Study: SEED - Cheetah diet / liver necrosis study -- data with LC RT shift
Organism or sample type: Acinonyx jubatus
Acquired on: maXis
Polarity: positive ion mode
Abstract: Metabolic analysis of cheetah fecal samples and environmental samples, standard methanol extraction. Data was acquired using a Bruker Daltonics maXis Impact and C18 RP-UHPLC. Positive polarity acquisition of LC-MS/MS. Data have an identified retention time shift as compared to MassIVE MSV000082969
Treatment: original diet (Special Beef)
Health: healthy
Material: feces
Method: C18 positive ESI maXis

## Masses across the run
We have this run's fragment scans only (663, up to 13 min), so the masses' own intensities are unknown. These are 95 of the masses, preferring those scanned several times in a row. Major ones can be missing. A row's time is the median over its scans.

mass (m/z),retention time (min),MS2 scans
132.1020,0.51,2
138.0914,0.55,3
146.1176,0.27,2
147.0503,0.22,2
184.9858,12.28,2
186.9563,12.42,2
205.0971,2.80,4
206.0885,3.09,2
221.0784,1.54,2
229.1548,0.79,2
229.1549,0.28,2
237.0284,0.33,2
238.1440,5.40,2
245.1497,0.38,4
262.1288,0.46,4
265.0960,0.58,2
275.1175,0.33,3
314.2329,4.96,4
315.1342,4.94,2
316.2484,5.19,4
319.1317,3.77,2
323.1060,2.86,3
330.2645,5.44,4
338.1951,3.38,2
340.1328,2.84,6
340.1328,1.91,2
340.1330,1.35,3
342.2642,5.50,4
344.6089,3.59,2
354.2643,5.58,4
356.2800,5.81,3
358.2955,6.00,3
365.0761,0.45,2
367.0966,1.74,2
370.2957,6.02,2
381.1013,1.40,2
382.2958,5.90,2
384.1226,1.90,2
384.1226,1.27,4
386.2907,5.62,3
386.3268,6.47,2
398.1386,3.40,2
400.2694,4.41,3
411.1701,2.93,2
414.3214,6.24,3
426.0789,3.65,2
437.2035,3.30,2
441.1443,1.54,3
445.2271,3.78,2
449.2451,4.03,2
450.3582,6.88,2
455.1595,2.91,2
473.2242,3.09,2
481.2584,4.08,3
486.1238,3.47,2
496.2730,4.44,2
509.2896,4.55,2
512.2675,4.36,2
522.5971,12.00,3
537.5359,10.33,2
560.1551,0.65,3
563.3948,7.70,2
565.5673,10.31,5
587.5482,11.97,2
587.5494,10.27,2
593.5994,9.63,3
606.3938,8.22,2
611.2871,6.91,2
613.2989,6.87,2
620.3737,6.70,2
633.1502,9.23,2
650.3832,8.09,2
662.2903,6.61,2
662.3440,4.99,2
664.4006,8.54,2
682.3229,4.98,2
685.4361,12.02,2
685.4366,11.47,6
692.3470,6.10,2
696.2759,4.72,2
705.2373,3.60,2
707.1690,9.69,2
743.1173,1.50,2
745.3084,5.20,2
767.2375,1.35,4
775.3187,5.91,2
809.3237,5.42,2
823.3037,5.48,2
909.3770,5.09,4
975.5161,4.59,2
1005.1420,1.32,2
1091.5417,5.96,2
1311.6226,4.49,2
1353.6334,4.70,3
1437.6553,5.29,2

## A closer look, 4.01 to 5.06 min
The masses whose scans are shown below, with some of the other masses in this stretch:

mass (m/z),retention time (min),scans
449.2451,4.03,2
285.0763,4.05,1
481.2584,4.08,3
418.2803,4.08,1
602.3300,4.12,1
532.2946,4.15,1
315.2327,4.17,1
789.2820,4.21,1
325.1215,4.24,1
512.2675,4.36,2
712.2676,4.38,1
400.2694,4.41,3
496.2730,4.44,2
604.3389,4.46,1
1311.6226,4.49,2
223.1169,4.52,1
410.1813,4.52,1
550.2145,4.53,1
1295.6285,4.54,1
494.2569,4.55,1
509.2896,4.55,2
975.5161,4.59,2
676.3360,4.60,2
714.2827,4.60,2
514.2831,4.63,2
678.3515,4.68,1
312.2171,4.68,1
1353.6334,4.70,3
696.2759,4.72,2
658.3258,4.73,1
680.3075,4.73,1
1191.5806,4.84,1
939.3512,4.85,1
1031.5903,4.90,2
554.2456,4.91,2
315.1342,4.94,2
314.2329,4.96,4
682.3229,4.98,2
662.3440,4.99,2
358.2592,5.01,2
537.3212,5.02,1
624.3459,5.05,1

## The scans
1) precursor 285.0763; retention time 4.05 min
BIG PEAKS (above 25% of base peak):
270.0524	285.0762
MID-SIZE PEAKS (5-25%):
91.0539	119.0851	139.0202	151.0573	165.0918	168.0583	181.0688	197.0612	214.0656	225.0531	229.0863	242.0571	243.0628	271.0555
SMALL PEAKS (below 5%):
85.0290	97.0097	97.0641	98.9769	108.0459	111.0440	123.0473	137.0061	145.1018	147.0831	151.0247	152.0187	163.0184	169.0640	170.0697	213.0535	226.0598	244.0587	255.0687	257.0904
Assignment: The ion is C16H13O5+. Estimated probability 1.00.
Peaks: 85.0290: C4H5O2+; 91.0539: C7H7+ loss of C9H6O5; 111.0440: C6H7O2+ loss of C10H6O3; 169.0640: C12H9O+ loss of C4H4O4; 229.0863: C14H13O3+ loss of C2O2; 242.0571: C14H10O4+•; 270.0524: C15H10O5+•; 285.0762: C16H13O5+ precursor
Structure candidates for C16H12O5 [M+H]+, most likely first: 0.07 Obtusifolin, COc1c(O)c(C)cc2c1C(=O)c1c(O)cccc1C2=O; 0.06 Glycitein, COc1cc2c(=O)c(-c3ccc(O)cc3)coc2cc1O; 0.87 not listed

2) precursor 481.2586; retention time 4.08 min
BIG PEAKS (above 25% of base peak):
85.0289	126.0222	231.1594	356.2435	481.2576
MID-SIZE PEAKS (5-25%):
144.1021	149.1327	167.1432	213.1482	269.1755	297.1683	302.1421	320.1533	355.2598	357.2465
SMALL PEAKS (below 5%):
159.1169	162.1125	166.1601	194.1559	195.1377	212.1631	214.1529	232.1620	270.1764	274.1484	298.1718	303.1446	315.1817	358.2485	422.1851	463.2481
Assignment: Ion C21H41N2O8S+, likely [M+H]+ of C21H40N2O8S; structure open. Estimated probability 0.96.
Peaks: 85.0289: C4H5O2+; 126.0222: C2H8NO3S+; 144.1021: C7H14NO2+; 149.1327: C11H17+; 167.1432: C11H19O+; 195.1377: C12H19O2+; 213.1482: C12H21O3+; 231.1594: C12H23O4+; 269.1755: C15H25O4+; 302.1421: C14H24NO4S+ loss of C7H17NO4; 315.1817: C16H27O6+ loss of C5H14N2O2S; 320.1533: C14H26NO5S+ loss of C7H15NO3; 355.2598: C19H35N2O4+ loss of C2H6O4S; 356.2435: C19H34NO5+ loss of C2H7NO3S; 481.2576: C21H41N2O8S+ precursor
Structure candidates for C21H40N2O8S [M+H]+, most likely first: 0.22 C[N+](C)(C)CC(CC(=O)[O-])OC(=O)CCCCCCCCCCC(=O)NCCS(=O)(=O)O (in silico); 0.78 not listed

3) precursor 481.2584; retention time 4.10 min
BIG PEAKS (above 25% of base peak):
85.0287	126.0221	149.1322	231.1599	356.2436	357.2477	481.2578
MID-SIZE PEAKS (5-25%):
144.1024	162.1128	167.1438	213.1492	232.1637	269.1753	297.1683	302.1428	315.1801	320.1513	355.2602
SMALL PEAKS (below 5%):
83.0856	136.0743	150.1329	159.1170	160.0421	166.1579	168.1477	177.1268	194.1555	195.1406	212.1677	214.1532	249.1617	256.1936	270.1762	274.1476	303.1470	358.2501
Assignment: Ion C21H41N2O8S+, likely [M+H]+ of C21H40N2O8S; structure open. Estimated probability 0.96.
Peaks: 85.0287: C4H5O2+; 126.0221: C2H8NO3S+; 144.1024: C7H14NO2+; 149.1322: C11H17+; 159.1170: C12H15+; 162.1128: C7H16NO3+; 167.1438: C11H19O+; 213.1492: C12H21O3+; 231.1599: C12H23O4+; 269.1753: C15H25O4+; 274.1476: C13H24NO3S+; 302.1428: C14H24NO4S+ loss of C7H17NO4; 315.1801: C16H27O6+ loss of C5H14N2O2S; 320.1513: C14H26NO5S+ loss of C7H15NO3; 355.2602: C19H35N2O4+ loss of C2H6O4S; 356.2436: C19H34NO5+ loss of C2H7NO3S; 481.2578: C21H41N2O8S+ precursor
Structure candidates for C21H40N2O8S [M+H]+, most likely first: 0.22 C[N+](C)(C)CC(CC(=O)[O-])OC(=O)CCCCCCCCCCC(=O)NCCS(=O)(=O)O (in silico); 0.78 not listed

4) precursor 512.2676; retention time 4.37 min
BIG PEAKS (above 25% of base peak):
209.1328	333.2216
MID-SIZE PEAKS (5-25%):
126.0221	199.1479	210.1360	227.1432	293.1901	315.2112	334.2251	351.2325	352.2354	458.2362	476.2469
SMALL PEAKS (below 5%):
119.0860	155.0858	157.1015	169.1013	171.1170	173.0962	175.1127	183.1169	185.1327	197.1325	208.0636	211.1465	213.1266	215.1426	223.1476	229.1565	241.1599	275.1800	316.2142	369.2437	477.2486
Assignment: Ion C26H42NO7S+, likely [M+H]+ of C26H41NO7S; structure open. Estimated probability 0.77. Likely class: Steroids and steroid derivatives.
Peaks: 126.0221: C2H8NO3S+; 183.1169: C14H15+; 199.1479: C15H19+; 208.0636: C7H14NO4S+; 209.1328: C16H17+; 223.1476: C17H19+; 227.1432: C16H19O+; 315.2112: C24H27+; 333.2216: C24H29O+; 351.2325: C24H31O2+; 458.2362: C26H36NO4S+ loss of 3 H2O; 476.2469: C26H38NO5S+ loss of 2 H2O
Structure candidates for C26H41NO7S [M+H]+, most likely first: 0.11 CC(CCC(=O)NCCS(=O)(=O)O)C1CCC2C3C(O)CC4=CC(=O)CCC4(C)C3CC(O)C12C (in silico); 0.89 not listed

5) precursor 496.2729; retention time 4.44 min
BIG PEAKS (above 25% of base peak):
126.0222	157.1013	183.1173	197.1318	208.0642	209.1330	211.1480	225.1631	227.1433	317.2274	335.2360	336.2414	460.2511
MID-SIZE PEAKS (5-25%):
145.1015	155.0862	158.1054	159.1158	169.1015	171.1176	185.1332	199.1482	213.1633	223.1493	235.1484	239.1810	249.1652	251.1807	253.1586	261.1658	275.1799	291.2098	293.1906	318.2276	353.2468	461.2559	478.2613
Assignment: The ion is C26H42NO6S+. Estimated probability 1.00. Likely class: Steroids and steroid derivatives.
Peaks: 126.0222: C2H8NO3S+; 145.1015: C11H13+; 155.0862: C12H11+; 157.1013: C12H13+; 169.1015: C13H13+; 171.1176: C13H15+; 183.1173: C14H15+; 185.1332: C14H17+; 197.1318: C15H17+; 199.1482: C15H19+; 208.0642: C7H14NO4S+; 209.1330: C16H17+; 211.1480: C16H19+; 213.1633: C16H21+; 225.1631: C17H21+; 227.1433: C16H19O+; 235.1484: C18H19+; 253.1586: C18H21O+; 317.2274: C24H29+; 318.2276: C16H32NO5+ loss of C10H10OS; 335.2360: C24H31O+; 353.2468: C24H33O2+; 460.2511: C26H38NO4S+ loss of 2 H2O; 478.2613: C26H40NO5S+ loss of H2O

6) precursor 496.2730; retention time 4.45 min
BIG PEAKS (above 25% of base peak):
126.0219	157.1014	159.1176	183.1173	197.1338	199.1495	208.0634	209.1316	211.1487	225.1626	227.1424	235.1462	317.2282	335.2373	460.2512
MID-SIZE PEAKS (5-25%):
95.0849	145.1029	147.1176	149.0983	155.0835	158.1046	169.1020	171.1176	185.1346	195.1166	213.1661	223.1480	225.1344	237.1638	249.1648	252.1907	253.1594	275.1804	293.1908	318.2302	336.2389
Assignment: The ion is C26H42NO6S+. Estimated probability 1.00.
Peaks: 95.0849: C7H11+; 126.0219: C2H8NO3S+; 147.1176: C11H15+; 157.1014: C12H13+; 159.1176: C12H15+; 169.1020: C13H13+; 171.1176: C13H15+; 183.1173: C14H15+; 195.1166: C15H15+; 208.0634: C7H14NO4S+; 209.1316: C16H17+; 211.1487: C16H19+; 223.1480: C17H19+; 227.1424: C16H19O+; 237.1638: C18H21+; 249.1648: C19H21+; 253.1594: C18H21O+; 335.2373: C24H31O+; 460.2512: C26H38NO4S+ loss of 2 H2O

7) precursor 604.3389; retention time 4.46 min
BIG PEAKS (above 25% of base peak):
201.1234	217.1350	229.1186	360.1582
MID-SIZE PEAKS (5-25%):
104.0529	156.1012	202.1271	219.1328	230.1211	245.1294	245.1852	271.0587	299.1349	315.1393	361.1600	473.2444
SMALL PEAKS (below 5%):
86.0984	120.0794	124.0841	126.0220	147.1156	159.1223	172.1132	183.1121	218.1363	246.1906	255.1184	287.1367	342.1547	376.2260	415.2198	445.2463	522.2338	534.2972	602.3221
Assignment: Ion C27H50N5O8S+, likely [M+H]+ of C27H49N5O8S; structure open. Estimated probability 0.96.
Peaks: 104.0529: C4H10NS+; 156.1012: C8H14NO2+; 201.1234: C9H17N2O3+; 229.1186: C10H17N2O4+; 245.1294: C14H17N2O2+; 245.1852: C12H25N2O3+; 299.1349: C12H19N4O5+; 315.1393: C22H19O2+; 360.1582: C15H26N3O5S+

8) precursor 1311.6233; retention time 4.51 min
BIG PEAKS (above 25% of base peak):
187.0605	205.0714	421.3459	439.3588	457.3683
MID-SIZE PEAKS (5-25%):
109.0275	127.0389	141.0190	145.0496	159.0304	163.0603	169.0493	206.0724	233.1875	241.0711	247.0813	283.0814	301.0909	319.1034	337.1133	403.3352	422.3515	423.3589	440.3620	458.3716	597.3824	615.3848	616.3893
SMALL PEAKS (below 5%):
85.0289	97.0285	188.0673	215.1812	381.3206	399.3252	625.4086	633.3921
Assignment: The ion is C61H99O30+. Estimated probability 0.98.
Peaks: 85.0289: C4H5O2+; 97.0285: C5H5O2+; 109.0275: C6H5O2+; 127.0389: C6H7O3+; 141.0190: C6H5O4+; 145.0496: C6H9O4+; 163.0603: C6H11O5+; 169.0493: C8H9O4+; 187.0605: C8H11O5+; 205.0714: C8H13O6+; 241.0711: C11H13O6+; 247.0813: C10H15O7+; 283.0814: C13H15O7+; 301.0909: C13H17O8+; 319.1034: C13H19O9+; 337.1133: C13H21O10+; 399.3252: C27H43O2+; 403.3352: C30H43+; 421.3459: C30H45O+; 439.3588: C30H47O2+; 457.3683: C30H49O3+

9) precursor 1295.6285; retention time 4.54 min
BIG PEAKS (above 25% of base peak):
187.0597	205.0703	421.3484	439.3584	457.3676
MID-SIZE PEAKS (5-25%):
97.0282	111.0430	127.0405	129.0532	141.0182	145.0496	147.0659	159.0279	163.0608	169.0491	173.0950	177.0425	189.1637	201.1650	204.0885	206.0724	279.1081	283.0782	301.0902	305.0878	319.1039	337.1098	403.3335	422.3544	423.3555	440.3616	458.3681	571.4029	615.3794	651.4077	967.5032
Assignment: Ion C61H99O29+, likely [M+H]+ of C61H98O29; structure open. Estimated probability 0.95. Likely class: Organooxygen compounds.
Peaks: 97.0282: C5H5O2+; 141.0182: C6H5O4+; 145.0496: C6H9O4+; 147.0659: C6H11O4+; 159.0279: C6H7O5+; 163.0608: C6H11O5+; 169.0491: C8H9O4+; 187.0597: C8H11O5+; 189.1637: C14H21+; 205.0703: C8H13O6+; 279.1081: C11H19O8+; 305.0878: C12H17O9+; 421.3484: C30H45O+; 439.3584: C30H47O2+; 457.3676: C30H49O3+

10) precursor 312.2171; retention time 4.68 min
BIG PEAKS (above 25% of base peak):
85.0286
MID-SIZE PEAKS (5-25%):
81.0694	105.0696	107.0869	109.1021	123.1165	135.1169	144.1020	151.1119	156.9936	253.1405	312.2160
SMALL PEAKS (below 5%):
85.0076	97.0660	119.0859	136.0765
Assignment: The ion is C17H30NO4+. Estimated probability 1.00.
Peaks: 81.0694: C6H9+; 85.0286: C4H5O2+; 105.0696: C8H9+; 109.1021: C8H13+; 119.0859: C9H11+ loss of C8H19NO4; 123.1165: C9H15+ loss of C8H15NO4; 135.1169: C10H15+ loss of C7H15NO4; 136.0765: C8H10NO+ loss of C9H20O3; 144.1020: C7H14NO2+ loss of C10H16O2; 151.1119: C10H15O+ loss of C7H15NO3; 312.2160: C17H30NO4+ precursor

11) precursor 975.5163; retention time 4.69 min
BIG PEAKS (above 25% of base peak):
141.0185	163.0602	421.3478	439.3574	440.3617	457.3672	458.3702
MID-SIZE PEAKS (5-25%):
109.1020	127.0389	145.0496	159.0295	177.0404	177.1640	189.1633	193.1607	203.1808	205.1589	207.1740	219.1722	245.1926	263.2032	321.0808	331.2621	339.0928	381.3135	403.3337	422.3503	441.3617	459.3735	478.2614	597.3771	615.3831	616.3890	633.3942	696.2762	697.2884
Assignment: Ion C48H79O20+, likely [M+H]+ of C48H78O20; structure open. Estimated probability 0.93.
Peaks: 109.1020: C8H13+; 127.0389: C6H7O3+; 141.0185: C6H5O4+; 145.0496: C6H9O4+; 159.0295: C6H7O5+; 163.0602: C6H11O5+; 177.0404: C6H9O6+; 177.1640: C13H21+; 189.1633: C14H21+; 205.1589: C14H21O+; 207.1740: C14H23O+; 321.0808: C12H17O10+; 331.2621: C22H35O2+; 339.0928: C12H19O11+; 421.3478: C30H45O+; 439.3574: C30H47O2+; 457.3672: C30H49O3+; 597.3771: C36H53O7+

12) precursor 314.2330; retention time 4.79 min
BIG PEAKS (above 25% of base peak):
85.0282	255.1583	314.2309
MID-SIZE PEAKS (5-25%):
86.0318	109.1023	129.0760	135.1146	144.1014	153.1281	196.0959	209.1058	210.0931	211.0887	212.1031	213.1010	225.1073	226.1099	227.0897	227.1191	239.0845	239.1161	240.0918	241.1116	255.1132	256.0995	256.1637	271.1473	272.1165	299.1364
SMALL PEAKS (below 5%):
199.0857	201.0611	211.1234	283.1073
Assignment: [M+H]+ of CAR 10:1, C17H31NO4 (rule-based lipid annotation).
Peaks: 85.0282: C4H5O2+; 144.1014: C7H14NO2+ loss of C10H18O2; 153.1281: C10H17O+ loss of C7H15NO3; 255.1583: C14H23O4+ loss of C3H9N; 314.2309: C17H32NO4+ precursor

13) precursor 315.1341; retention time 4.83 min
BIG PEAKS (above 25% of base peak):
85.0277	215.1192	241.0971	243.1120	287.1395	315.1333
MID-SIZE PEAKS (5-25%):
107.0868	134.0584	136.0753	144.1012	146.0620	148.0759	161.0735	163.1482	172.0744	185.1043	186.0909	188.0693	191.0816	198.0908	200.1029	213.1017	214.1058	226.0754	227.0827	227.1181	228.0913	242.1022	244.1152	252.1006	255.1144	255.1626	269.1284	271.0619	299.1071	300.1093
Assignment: Ion C17H19N2O4+, likely [M+H]+ of C17H18N2O4; structure open. Estimated probability 0.78.
Peaks: 85.0277: C4H5O2+; 136.0753: C8H10NO+ loss of C9H9NO3; 144.1012: C7H14NO2+ loss of C10H5NO2; 148.0759: C9H10NO+ loss of C8H9NO3; 186.0909: C12H12NO+ loss of C5H7NO3; 191.0816: C10H11N2O2+ loss of C7H8O2; 198.0908: C13H12NO+ loss of C4H7NO3; 213.1017: C13H13N2O+ loss of C4H6O3; 227.1181: C14H15N2O+ loss of C3H4O3; 241.0971: C14H13N2O2+ loss of C3H6O2; 243.1120: C14H15N2O2+ loss of C3H4O2; 269.1284: C16H17N2O2+ loss of CH2O2; 287.1395: C16H19N2O3+ loss of CO; 300.1093: C16H16N2O4+•; 315.1333: C17H19N2O4+ precursor

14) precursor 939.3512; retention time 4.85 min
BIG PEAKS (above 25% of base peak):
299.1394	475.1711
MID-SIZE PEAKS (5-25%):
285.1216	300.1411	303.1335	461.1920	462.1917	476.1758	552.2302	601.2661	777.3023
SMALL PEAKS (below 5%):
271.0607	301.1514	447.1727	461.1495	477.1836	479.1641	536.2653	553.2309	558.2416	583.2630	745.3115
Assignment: Tentative composition C45H55N4O18+. Estimated probability 0.72.
Peaks: 285.1216: C13H19NO6+•; 299.1394: C17H19N2O3+; 303.1335: C16H19N2O4+; 552.2302: C23H38NO14+

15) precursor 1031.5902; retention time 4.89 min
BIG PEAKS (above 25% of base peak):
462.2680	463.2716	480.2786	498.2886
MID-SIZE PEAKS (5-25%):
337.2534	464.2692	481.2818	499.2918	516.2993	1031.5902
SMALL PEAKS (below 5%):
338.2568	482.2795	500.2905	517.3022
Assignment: The ion is C52H91N2O14S2+. Estimated probability 1.00. Likely class: Steroids and steroid derivatives.
Peaks: 464.2692: C22H42NO7S+; 498.2886: C26H44NO6S+; 516.2993: C26H46NO7S+; 1031.5902: C52H91N2O14S2+ precursor

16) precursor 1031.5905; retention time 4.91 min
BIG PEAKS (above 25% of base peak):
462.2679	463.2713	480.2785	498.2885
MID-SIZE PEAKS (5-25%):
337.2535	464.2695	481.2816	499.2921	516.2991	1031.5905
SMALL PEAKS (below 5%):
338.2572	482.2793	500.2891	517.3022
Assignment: The ion is C52H91N2O14S2+. Estimated probability 1.00. Likely class: Steroids and steroid derivatives.
Peaks: 462.2679: C26H40NO4S+; 498.2885: C26H44NO6S+; 516.2991: C26H46NO7S+; 1031.5905: C52H91N2O14S2+ precursor

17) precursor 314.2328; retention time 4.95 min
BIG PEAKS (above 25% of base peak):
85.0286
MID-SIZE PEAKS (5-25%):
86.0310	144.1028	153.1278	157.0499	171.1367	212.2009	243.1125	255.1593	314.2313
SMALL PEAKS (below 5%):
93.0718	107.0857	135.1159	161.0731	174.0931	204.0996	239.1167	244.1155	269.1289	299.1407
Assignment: acylcarnitine; CAR 10:1; C17H31NO4; [M+H]+.
Peaks: 85.0286: C4H5O2+; 144.1028: C7H14NO2+ loss of C10H18O2; 153.1278: C10H17O+ loss of C7H15NO3; 157.0499: C7H9O4+ loss of C10H23N; 212.2009: C13H26NO+ loss of C4H6O3; 255.1593: C14H23O4+ loss of C3H9N; 314.2313: C17H32NO4+ precursor

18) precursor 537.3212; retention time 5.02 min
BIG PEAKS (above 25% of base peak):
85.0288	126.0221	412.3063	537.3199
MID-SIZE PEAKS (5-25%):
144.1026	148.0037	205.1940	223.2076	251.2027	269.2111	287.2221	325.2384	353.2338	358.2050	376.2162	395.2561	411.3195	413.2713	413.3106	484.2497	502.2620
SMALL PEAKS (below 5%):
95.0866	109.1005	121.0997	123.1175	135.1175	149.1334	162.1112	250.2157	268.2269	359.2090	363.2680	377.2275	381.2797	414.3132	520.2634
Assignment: Ion C25H49N2O8S+, likely [M+H]+ of C25H48N2O8S; structure open. Estimated probability 0.91. Likely class: Fatty Acyls.
Peaks: 85.0288: C4H5O2+; 126.0221: C2H8NO3S+; 135.1175: C10H15+; 144.1026: C7H14NO2+; 149.1334: C11H17+; 250.2157: C16H28NO+; 268.2269: C16H30NO2+; 269.2111: C16H29O3+; 287.2221: C16H31O4+; 325.2384: C19H33O4+; 353.2338: C20H33O5+; 358.2050: C18H32NO4S+ loss of C7H17NO4; 363.2680: C18H39N2O3S+ loss of C7H10O5; 376.2162: C18H34NO5S+ loss of C7H15NO3; 377.2275: C17H33N2O7+ loss of C8H16OS; 395.2561: C18H39N2O5S+ loss of C7H10O3; 412.3063: C23H42NO5+ loss of C2H7NO3S; 413.2713: C23H41O4S+ loss of C2H8N2O4; 537.3199: C25H49N2O8S+ precursor
Structure candidates for C25H48N2O8S [M+H]+, most likely first: 0.19 C[N+](C)(C)CC(CC(=O)[O-])OC(=O)CCCCCCCCCCCCCCC(=O)NCCS(=O)(=O)O (in silico); 0.81 not listed

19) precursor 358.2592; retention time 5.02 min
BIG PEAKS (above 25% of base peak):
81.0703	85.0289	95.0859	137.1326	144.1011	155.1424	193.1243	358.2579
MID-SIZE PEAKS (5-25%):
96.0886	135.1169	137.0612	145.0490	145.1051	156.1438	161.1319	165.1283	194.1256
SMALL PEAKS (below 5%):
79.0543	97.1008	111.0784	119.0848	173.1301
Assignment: Fragments are those of a acylcarnitine. Mass fits CAR 12:1;O, C19H35NO5, as [M+H]+.
Peaks: 79.0543: C6H7+; 81.0703: C6H9+; 85.0289: C4H5O2+; 95.0859: C7H11+; 97.1008: C7H13+; 119.0848: C9H11+; 135.1169: C10H15+; 137.1326: C10H17+; 144.1011: C7H14NO2+; 145.0490: C6H9O4+; 155.1424: C10H19O+; 161.1319: C12H17+; 165.1283: C11H17O+ loss of C8H19NO4; 358.2579: C19H36NO5+ precursor

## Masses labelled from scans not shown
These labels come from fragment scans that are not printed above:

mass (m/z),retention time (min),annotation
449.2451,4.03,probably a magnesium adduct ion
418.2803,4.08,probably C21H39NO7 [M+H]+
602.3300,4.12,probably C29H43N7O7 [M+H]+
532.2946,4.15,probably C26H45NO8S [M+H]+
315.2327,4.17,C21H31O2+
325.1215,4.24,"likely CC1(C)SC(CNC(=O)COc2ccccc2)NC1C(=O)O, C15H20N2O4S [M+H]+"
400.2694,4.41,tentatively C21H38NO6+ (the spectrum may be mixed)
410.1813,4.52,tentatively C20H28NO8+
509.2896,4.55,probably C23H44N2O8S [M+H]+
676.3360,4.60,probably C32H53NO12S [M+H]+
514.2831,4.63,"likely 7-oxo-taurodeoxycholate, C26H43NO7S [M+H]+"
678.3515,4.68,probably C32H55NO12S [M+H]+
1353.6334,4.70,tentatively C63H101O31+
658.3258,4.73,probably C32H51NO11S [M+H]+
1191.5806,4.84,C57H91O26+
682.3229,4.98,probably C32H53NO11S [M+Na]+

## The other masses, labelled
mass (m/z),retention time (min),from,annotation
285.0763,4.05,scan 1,C16H13O5+
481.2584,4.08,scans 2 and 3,probably C21H40N2O8S [M+H]+
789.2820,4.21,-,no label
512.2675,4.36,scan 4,probably C26H41NO7S [M+H]+
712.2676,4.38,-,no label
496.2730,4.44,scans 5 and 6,C26H42NO6S+
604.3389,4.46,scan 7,probably C27H49N5O8S [M+H]+
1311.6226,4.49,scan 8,C61H99O30+
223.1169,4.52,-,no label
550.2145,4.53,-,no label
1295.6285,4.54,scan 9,probably C61H98O29 [M+H]+
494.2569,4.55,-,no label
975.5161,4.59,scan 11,probably C48H78O20 [M+H]+
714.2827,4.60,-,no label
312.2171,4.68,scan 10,C17H30NO4+
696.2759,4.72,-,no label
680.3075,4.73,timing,probably [M+Na]+ of the molecule that gives 658.3258 (C32H51NO11S)
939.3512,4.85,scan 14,tentatively C45H55N4O18+
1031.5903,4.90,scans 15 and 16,C52H91N2O14S2+
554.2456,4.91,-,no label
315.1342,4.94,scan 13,probably C17H18N2O4 [M+H]+
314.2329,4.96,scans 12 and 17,"CAR 10:1, C17H31NO4 [M+H]+"
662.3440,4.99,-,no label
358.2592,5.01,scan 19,"CAR 12:1;O, C19H35NO5 [M+H]+"
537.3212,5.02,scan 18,probably C25H48N2O8S [M+H]+
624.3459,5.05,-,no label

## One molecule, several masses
- At 4.73 min, 2 masses probably come from one molecule, C32H51NO11S: 658.3258 [M+H]+ and 680.3075 [M+Na]+.